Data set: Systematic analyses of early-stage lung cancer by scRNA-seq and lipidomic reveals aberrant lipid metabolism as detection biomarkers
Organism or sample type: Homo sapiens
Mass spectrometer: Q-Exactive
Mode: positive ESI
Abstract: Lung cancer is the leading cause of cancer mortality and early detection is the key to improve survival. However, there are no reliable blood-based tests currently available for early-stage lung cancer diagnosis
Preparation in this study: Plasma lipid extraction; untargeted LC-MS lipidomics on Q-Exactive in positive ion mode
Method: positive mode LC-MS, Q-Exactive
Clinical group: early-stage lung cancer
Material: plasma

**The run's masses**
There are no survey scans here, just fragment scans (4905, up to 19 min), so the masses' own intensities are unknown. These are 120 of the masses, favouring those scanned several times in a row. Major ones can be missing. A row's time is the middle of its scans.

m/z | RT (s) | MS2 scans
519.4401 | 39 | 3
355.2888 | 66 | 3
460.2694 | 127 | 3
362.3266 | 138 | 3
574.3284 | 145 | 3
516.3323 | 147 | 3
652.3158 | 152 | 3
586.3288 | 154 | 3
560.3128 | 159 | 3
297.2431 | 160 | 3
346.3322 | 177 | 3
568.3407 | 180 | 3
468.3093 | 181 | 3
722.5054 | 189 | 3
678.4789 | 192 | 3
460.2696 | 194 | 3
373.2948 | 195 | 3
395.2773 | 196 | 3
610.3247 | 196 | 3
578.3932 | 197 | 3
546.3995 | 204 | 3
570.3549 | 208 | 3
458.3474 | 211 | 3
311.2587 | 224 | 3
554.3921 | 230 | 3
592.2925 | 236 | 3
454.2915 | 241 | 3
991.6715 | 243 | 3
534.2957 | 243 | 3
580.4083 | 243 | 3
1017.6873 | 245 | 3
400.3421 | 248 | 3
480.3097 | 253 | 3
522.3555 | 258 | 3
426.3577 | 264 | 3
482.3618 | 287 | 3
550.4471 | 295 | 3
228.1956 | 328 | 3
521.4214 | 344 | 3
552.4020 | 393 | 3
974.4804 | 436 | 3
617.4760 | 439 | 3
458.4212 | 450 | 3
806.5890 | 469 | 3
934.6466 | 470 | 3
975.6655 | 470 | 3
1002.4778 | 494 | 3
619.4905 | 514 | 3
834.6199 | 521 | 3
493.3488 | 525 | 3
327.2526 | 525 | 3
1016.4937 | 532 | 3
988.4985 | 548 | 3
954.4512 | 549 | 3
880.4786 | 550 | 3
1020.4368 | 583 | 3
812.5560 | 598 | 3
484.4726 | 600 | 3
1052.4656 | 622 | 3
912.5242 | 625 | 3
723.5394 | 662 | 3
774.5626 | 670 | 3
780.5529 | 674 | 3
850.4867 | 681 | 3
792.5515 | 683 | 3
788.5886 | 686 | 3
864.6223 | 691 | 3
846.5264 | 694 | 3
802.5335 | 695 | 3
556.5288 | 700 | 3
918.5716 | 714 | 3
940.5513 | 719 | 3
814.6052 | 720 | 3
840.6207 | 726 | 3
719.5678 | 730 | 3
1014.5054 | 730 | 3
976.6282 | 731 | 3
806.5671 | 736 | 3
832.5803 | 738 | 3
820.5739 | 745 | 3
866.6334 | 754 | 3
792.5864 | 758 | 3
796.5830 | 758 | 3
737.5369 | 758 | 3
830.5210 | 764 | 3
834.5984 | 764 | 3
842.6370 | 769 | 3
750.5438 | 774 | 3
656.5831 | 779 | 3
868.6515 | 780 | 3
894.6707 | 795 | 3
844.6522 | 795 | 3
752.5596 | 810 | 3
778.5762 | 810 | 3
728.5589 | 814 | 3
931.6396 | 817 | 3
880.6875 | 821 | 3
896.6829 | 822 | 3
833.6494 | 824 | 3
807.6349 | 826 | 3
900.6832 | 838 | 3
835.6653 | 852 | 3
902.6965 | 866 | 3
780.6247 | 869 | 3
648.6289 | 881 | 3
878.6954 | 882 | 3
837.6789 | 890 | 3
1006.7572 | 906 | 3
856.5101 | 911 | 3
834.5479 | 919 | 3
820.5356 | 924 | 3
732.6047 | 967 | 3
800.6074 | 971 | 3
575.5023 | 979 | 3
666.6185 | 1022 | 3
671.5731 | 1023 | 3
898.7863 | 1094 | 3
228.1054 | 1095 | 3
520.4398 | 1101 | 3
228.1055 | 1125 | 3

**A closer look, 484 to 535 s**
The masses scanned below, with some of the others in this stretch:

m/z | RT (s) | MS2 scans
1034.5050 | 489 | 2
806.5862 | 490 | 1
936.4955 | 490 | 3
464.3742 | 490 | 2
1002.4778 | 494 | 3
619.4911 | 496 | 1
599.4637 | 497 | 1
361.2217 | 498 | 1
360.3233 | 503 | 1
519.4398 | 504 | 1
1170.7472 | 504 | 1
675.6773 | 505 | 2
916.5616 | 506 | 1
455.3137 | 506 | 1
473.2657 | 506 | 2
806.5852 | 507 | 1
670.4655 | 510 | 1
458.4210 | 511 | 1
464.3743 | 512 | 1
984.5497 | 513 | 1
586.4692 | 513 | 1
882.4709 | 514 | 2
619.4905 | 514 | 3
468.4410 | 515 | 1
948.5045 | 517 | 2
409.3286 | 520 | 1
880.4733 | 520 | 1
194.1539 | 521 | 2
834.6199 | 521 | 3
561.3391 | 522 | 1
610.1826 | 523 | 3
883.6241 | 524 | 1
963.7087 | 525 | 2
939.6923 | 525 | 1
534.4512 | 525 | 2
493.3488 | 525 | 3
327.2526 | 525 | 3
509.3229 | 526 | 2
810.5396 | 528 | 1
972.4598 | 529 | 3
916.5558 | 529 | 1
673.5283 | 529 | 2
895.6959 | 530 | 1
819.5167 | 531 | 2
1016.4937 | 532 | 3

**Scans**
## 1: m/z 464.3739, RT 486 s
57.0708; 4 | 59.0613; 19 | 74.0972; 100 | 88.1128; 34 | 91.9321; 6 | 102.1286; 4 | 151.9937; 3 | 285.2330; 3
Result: Ion formula probably C28H50NO4+. A better scan would help confirm this. Confidence 0.79.
Assigned peaks: 74.0972 C4H12N+ | 88.1128 C5H14N+

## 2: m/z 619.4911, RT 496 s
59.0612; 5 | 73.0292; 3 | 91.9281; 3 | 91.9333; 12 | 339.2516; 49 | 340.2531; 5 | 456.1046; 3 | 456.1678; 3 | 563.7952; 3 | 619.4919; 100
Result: Ion formula probably C33H67N2O8+. Another ion of the same compound would help confirm this. Confidence 0.55.
Assigned peaks: 59.0612 C2H7N2+ | 73.0292 C3H5O2+ | 619.4919 C33H67N2O8+ precursor

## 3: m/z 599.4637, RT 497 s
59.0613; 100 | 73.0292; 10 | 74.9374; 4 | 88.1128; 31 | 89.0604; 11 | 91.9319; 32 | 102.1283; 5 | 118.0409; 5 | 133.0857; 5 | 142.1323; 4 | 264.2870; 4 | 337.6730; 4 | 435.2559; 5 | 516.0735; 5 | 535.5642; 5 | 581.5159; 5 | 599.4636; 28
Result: By mass alone: 89.0604 C4H9O2+, 88.1128 C5H14N+, 73.0292 C3H5O2+, 59.0613 C2H7N2+.

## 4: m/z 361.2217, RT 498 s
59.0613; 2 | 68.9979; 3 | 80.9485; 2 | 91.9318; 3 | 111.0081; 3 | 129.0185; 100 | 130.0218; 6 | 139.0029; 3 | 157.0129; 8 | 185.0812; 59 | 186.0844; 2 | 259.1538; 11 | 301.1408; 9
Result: Likely Tributyl citrate, CCCCOC(=O)CC(O)(CC(=O)OCCCC)C(=O)OCCCC or a close isomer (C18H32O7, [M+H]+). Confidence 0.89. Likely class: Carboxylic acids and derivatives.
Assigned peaks: 129.0185 C5H5O4+ | 157.0129 C6H5O5+ | 185.0812 C9H13O4+ | 259.1538 C13H23O5+
Possible structures for C18H32O7 [M+H]+ (probability): Tributyl citrate, CCCCOC(=O)CC(O)(CC(=O)OCCCC)C(=O)OCCCC: 45% | tris(2-methylpropyl) 2-hydroxypropane-1,2,3-tricarboxylate, CC(C)COC(=O)CC(O)(CC(=O)OCC(C)C)C(=O)OCC(C)C: 5% | not listed: 50%

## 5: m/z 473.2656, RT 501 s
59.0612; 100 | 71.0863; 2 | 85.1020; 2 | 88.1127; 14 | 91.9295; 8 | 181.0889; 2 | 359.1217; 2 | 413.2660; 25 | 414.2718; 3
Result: By mass alone: 88.1127 C5H14N+, 59.0612 C2H7N2+.

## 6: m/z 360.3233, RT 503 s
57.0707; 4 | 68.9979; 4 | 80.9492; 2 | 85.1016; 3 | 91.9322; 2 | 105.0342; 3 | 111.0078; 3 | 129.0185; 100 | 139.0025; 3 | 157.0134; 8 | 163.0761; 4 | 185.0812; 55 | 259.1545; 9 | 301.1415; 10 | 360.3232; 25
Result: Composition C22H43NNaO+; not identified further. Another ion of the same compound would help confirm this.

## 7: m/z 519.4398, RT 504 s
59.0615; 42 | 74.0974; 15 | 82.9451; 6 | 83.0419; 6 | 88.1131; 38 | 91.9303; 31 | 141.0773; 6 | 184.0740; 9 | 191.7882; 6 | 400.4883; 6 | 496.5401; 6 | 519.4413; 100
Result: Composition C31H60NaO4+; not identified further. Another ion of the same compound would help confirm this. Much of the strong signal is not assigned to this ion.

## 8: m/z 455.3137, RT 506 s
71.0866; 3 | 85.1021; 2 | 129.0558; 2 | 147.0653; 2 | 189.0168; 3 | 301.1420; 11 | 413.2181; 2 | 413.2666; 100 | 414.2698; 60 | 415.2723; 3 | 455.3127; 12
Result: Ion formula probably C27H44NaO4+. Confidence 0.58.
Assigned peaks: 301.1420 C16H22NaO4+ | 413.2666 C24H38NaO4+ (loss of C3H6) | 455.3127 C27H44NaO4+ precursor
Possible structures for C27H44O4 [M+Na]+ (probability): 1-O-hexadecyl 2-O-propan-2-yl benzene-1,2-dicarboxylate, CCCCCCCCCCCCCCCCOC(=O)c1ccccc1C(=O)OC(C)C: 29% | not listed: 71%

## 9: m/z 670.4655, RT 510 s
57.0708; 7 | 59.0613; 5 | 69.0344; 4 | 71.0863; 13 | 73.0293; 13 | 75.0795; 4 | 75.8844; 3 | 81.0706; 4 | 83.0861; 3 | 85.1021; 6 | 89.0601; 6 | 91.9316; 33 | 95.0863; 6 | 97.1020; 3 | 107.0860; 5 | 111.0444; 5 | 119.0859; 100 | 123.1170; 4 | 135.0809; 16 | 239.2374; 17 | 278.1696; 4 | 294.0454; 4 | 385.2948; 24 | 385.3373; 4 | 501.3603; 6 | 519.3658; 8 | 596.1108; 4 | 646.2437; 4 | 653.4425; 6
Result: Ion C40H64NO7+, likely [M+NH4]+ of C40H60O7; structure open. Confidence 0.79.
Assigned peaks: 57.0708 C4H9+ | 71.0863 C5H11+ | 73.0293 C3H5O2+ | 85.1021 C6H13+ | 95.0863 C7H11+ | 107.0860 C8H11+ | 111.0444 C6H7O2+ | 119.0859 C9H11+ | 135.0809 C9H11O+ | 239.2374 C16H31O+ | 385.2948 C22H41O5+ | 501.3603 C31H49O5+ | 653.4425 C40H61O7+ (loss of NH3)

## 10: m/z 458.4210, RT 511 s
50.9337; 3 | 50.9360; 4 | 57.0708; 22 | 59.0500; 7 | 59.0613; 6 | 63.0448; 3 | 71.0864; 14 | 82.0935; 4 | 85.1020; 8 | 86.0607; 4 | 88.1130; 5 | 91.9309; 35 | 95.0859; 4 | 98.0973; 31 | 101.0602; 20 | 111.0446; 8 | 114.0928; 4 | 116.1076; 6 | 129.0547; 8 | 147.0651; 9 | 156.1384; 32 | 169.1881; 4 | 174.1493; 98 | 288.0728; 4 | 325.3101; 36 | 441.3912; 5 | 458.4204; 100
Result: Ion formula probably C27H56NO4+. Confidence 0.83.
Assigned peaks: 57.0708 C4H9+ | 59.0500 C3H7O+ | 71.0864 C5H11+ | 85.1020 C6H13+ | 86.0607 C4H8NO+ | 88.1130 C5H14N+ | 98.0973 C6H12N+ | 101.0602 C5H9O2+ | 111.0446 C6H7O2+ | 116.1076 C6H14NO+ | 129.0547 C6H9O3+ | 147.0651 C6H11O4+ | 156.1384 C9H18NO+ | 174.1493 C9H20NO2+ | 325.3101 C21H41O2+ | 458.4204 C27H56NO4+ precursor

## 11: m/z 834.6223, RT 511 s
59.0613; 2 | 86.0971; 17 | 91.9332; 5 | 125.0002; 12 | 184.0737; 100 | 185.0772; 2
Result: Tentatively the lipid PC 37:1;O2 (C45H88NO10P, [M+H]+). Confidence 0.50.
Assigned peaks: 86.0971 C5H12N+ | 125.0002 C2H6O4P+

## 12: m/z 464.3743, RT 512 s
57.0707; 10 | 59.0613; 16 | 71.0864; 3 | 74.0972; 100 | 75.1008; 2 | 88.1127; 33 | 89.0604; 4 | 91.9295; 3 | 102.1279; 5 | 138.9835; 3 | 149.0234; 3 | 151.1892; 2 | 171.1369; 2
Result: Ion formula probably C28H50NO4+. A better scan would help confirm this. Confidence 0.79.
Assigned peaks: 57.0707 C4H9+ | 74.0972 C4H12N+ | 88.1127 C5H14N+ | 102.1279 C6H16N+

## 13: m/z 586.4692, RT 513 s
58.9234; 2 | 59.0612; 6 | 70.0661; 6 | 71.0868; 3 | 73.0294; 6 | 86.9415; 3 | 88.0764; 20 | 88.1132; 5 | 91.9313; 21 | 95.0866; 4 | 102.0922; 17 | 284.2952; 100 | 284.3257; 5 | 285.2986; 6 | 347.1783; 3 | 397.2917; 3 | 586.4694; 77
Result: By mass alone: 88.0764 C4H10NO+, 73.0294 C3H5O2+, 70.0661 C4H8N+, 59.0612 C2H7N2+.

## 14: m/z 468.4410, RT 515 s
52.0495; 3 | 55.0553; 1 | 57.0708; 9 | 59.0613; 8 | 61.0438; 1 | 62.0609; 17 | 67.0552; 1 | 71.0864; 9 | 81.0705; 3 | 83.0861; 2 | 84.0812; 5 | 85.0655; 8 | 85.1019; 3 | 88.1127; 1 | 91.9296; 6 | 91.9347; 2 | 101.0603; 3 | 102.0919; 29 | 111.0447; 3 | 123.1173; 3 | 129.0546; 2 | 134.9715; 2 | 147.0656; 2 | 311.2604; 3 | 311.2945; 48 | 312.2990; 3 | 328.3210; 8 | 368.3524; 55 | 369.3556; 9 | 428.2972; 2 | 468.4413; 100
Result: Tentatively CCCCCCCCCCCCCCCCCC(=O)OCCN1C(C)(C)CC(O)CC1(C)C or a related isomer (C29H57NO3, [M+H]+). Confidence 0.70. Likely class: Fatty Acyls.
Assigned peaks: 57.0708 C4H9+ | 62.0609 C2H8NO+ | 71.0864 C5H11+ | 81.0705 C6H9+ | 84.0812 C5H10N+ | 85.0655 C5H9O+ | 85.1019 C6H13+ | 101.0603 C5H9O2+ | 102.0919 C5H12NO+ | 111.0447 C6H7O2+ | 123.1173 C9H15+ | 129.0546 C6H9O3+ | 311.2604 C19H35O3+ | 311.2945 C20H39O2+ | 328.3210 C20H42NO2+ | 368.3524 C23H46NO2+ | 468.4413 C29H58NO3+ precursor

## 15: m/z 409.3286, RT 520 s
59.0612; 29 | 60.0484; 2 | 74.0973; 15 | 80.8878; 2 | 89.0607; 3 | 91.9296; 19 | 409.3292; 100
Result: By mass alone: 89.0607 C4H9O2+, 74.0973 C4H12N+, 59.0612 C2H7N2+.

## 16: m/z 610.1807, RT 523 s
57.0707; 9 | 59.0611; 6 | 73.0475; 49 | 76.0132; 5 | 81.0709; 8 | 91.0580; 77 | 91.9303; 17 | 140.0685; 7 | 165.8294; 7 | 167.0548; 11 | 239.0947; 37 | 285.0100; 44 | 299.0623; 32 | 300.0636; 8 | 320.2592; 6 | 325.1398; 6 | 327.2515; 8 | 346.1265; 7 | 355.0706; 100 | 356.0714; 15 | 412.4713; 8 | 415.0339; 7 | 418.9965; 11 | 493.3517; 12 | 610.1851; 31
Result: Reads as siloxane background ion. Confidence 0.95.

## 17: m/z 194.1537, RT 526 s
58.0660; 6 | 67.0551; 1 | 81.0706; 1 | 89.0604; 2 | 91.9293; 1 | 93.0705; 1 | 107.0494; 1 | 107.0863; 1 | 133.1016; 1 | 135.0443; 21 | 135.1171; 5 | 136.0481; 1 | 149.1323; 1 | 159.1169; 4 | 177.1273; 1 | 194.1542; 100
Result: Ion C12H20NO+, likely [M+H]+ of C12H19NO; structure open.

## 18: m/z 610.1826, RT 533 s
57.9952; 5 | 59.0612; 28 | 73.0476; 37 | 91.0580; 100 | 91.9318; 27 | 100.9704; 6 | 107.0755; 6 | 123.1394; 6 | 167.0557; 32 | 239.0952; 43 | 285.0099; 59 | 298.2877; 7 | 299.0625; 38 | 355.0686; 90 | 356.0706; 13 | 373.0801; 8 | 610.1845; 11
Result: Reads as siloxane background ion. Confidence 0.95.

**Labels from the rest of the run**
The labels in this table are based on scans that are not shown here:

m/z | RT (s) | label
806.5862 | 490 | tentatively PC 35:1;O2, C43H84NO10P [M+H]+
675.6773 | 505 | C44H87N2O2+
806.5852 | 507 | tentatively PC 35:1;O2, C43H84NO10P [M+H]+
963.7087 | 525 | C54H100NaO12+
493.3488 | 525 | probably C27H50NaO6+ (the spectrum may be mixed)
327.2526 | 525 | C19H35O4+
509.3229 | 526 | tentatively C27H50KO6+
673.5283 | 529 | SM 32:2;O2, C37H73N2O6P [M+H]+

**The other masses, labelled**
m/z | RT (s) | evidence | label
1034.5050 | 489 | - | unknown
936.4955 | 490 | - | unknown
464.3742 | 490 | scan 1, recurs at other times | tentatively C28H50NO4+ (perhaps background, or a peak's tail)
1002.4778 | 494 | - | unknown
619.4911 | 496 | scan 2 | tentatively C33H67N2O8+
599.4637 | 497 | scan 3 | unknown
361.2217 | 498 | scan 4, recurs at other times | likely Tributyl citrate or an isomer, C18H32O7 [M+H]+, usually a lab contaminant (perhaps background, or a peak's tail)
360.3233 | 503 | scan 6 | probably C22H43NNaO+
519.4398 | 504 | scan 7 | probably C31H60NaO4+ (the spectrum may be mixed)
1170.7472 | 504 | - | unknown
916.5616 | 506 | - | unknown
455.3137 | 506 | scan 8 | tentatively C27H44NaO4+
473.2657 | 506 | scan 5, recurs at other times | unknown (perhaps background, or a peak's tail)
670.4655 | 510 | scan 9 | probably C40H60O7 [M+NH4]+
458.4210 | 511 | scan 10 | tentatively C27H56NO4+
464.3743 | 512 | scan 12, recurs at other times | tentatively C28H50NO4+ (perhaps background, or a peak's tail)
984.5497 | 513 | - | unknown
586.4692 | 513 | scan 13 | unknown
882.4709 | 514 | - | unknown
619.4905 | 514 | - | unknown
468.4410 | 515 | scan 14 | tentatively CCCCCCCCCCCCCCCCCC(=O)OCCN1C(C)(C)CC(O)CC1(C)C or an isomer, C29H57NO3 [M+H]+, usually a lab contaminant
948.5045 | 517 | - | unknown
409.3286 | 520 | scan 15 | unknown
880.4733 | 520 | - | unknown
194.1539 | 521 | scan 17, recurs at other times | probably C12H19NO [M+H]+ (perhaps background, or a peak's tail)
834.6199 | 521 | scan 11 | tentatively PC 37:1;O2, C45H88NO10P [M+H]+
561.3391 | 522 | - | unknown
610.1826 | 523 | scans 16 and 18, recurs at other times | probably a siloxane background ion (perhaps background, or a peak's tail)
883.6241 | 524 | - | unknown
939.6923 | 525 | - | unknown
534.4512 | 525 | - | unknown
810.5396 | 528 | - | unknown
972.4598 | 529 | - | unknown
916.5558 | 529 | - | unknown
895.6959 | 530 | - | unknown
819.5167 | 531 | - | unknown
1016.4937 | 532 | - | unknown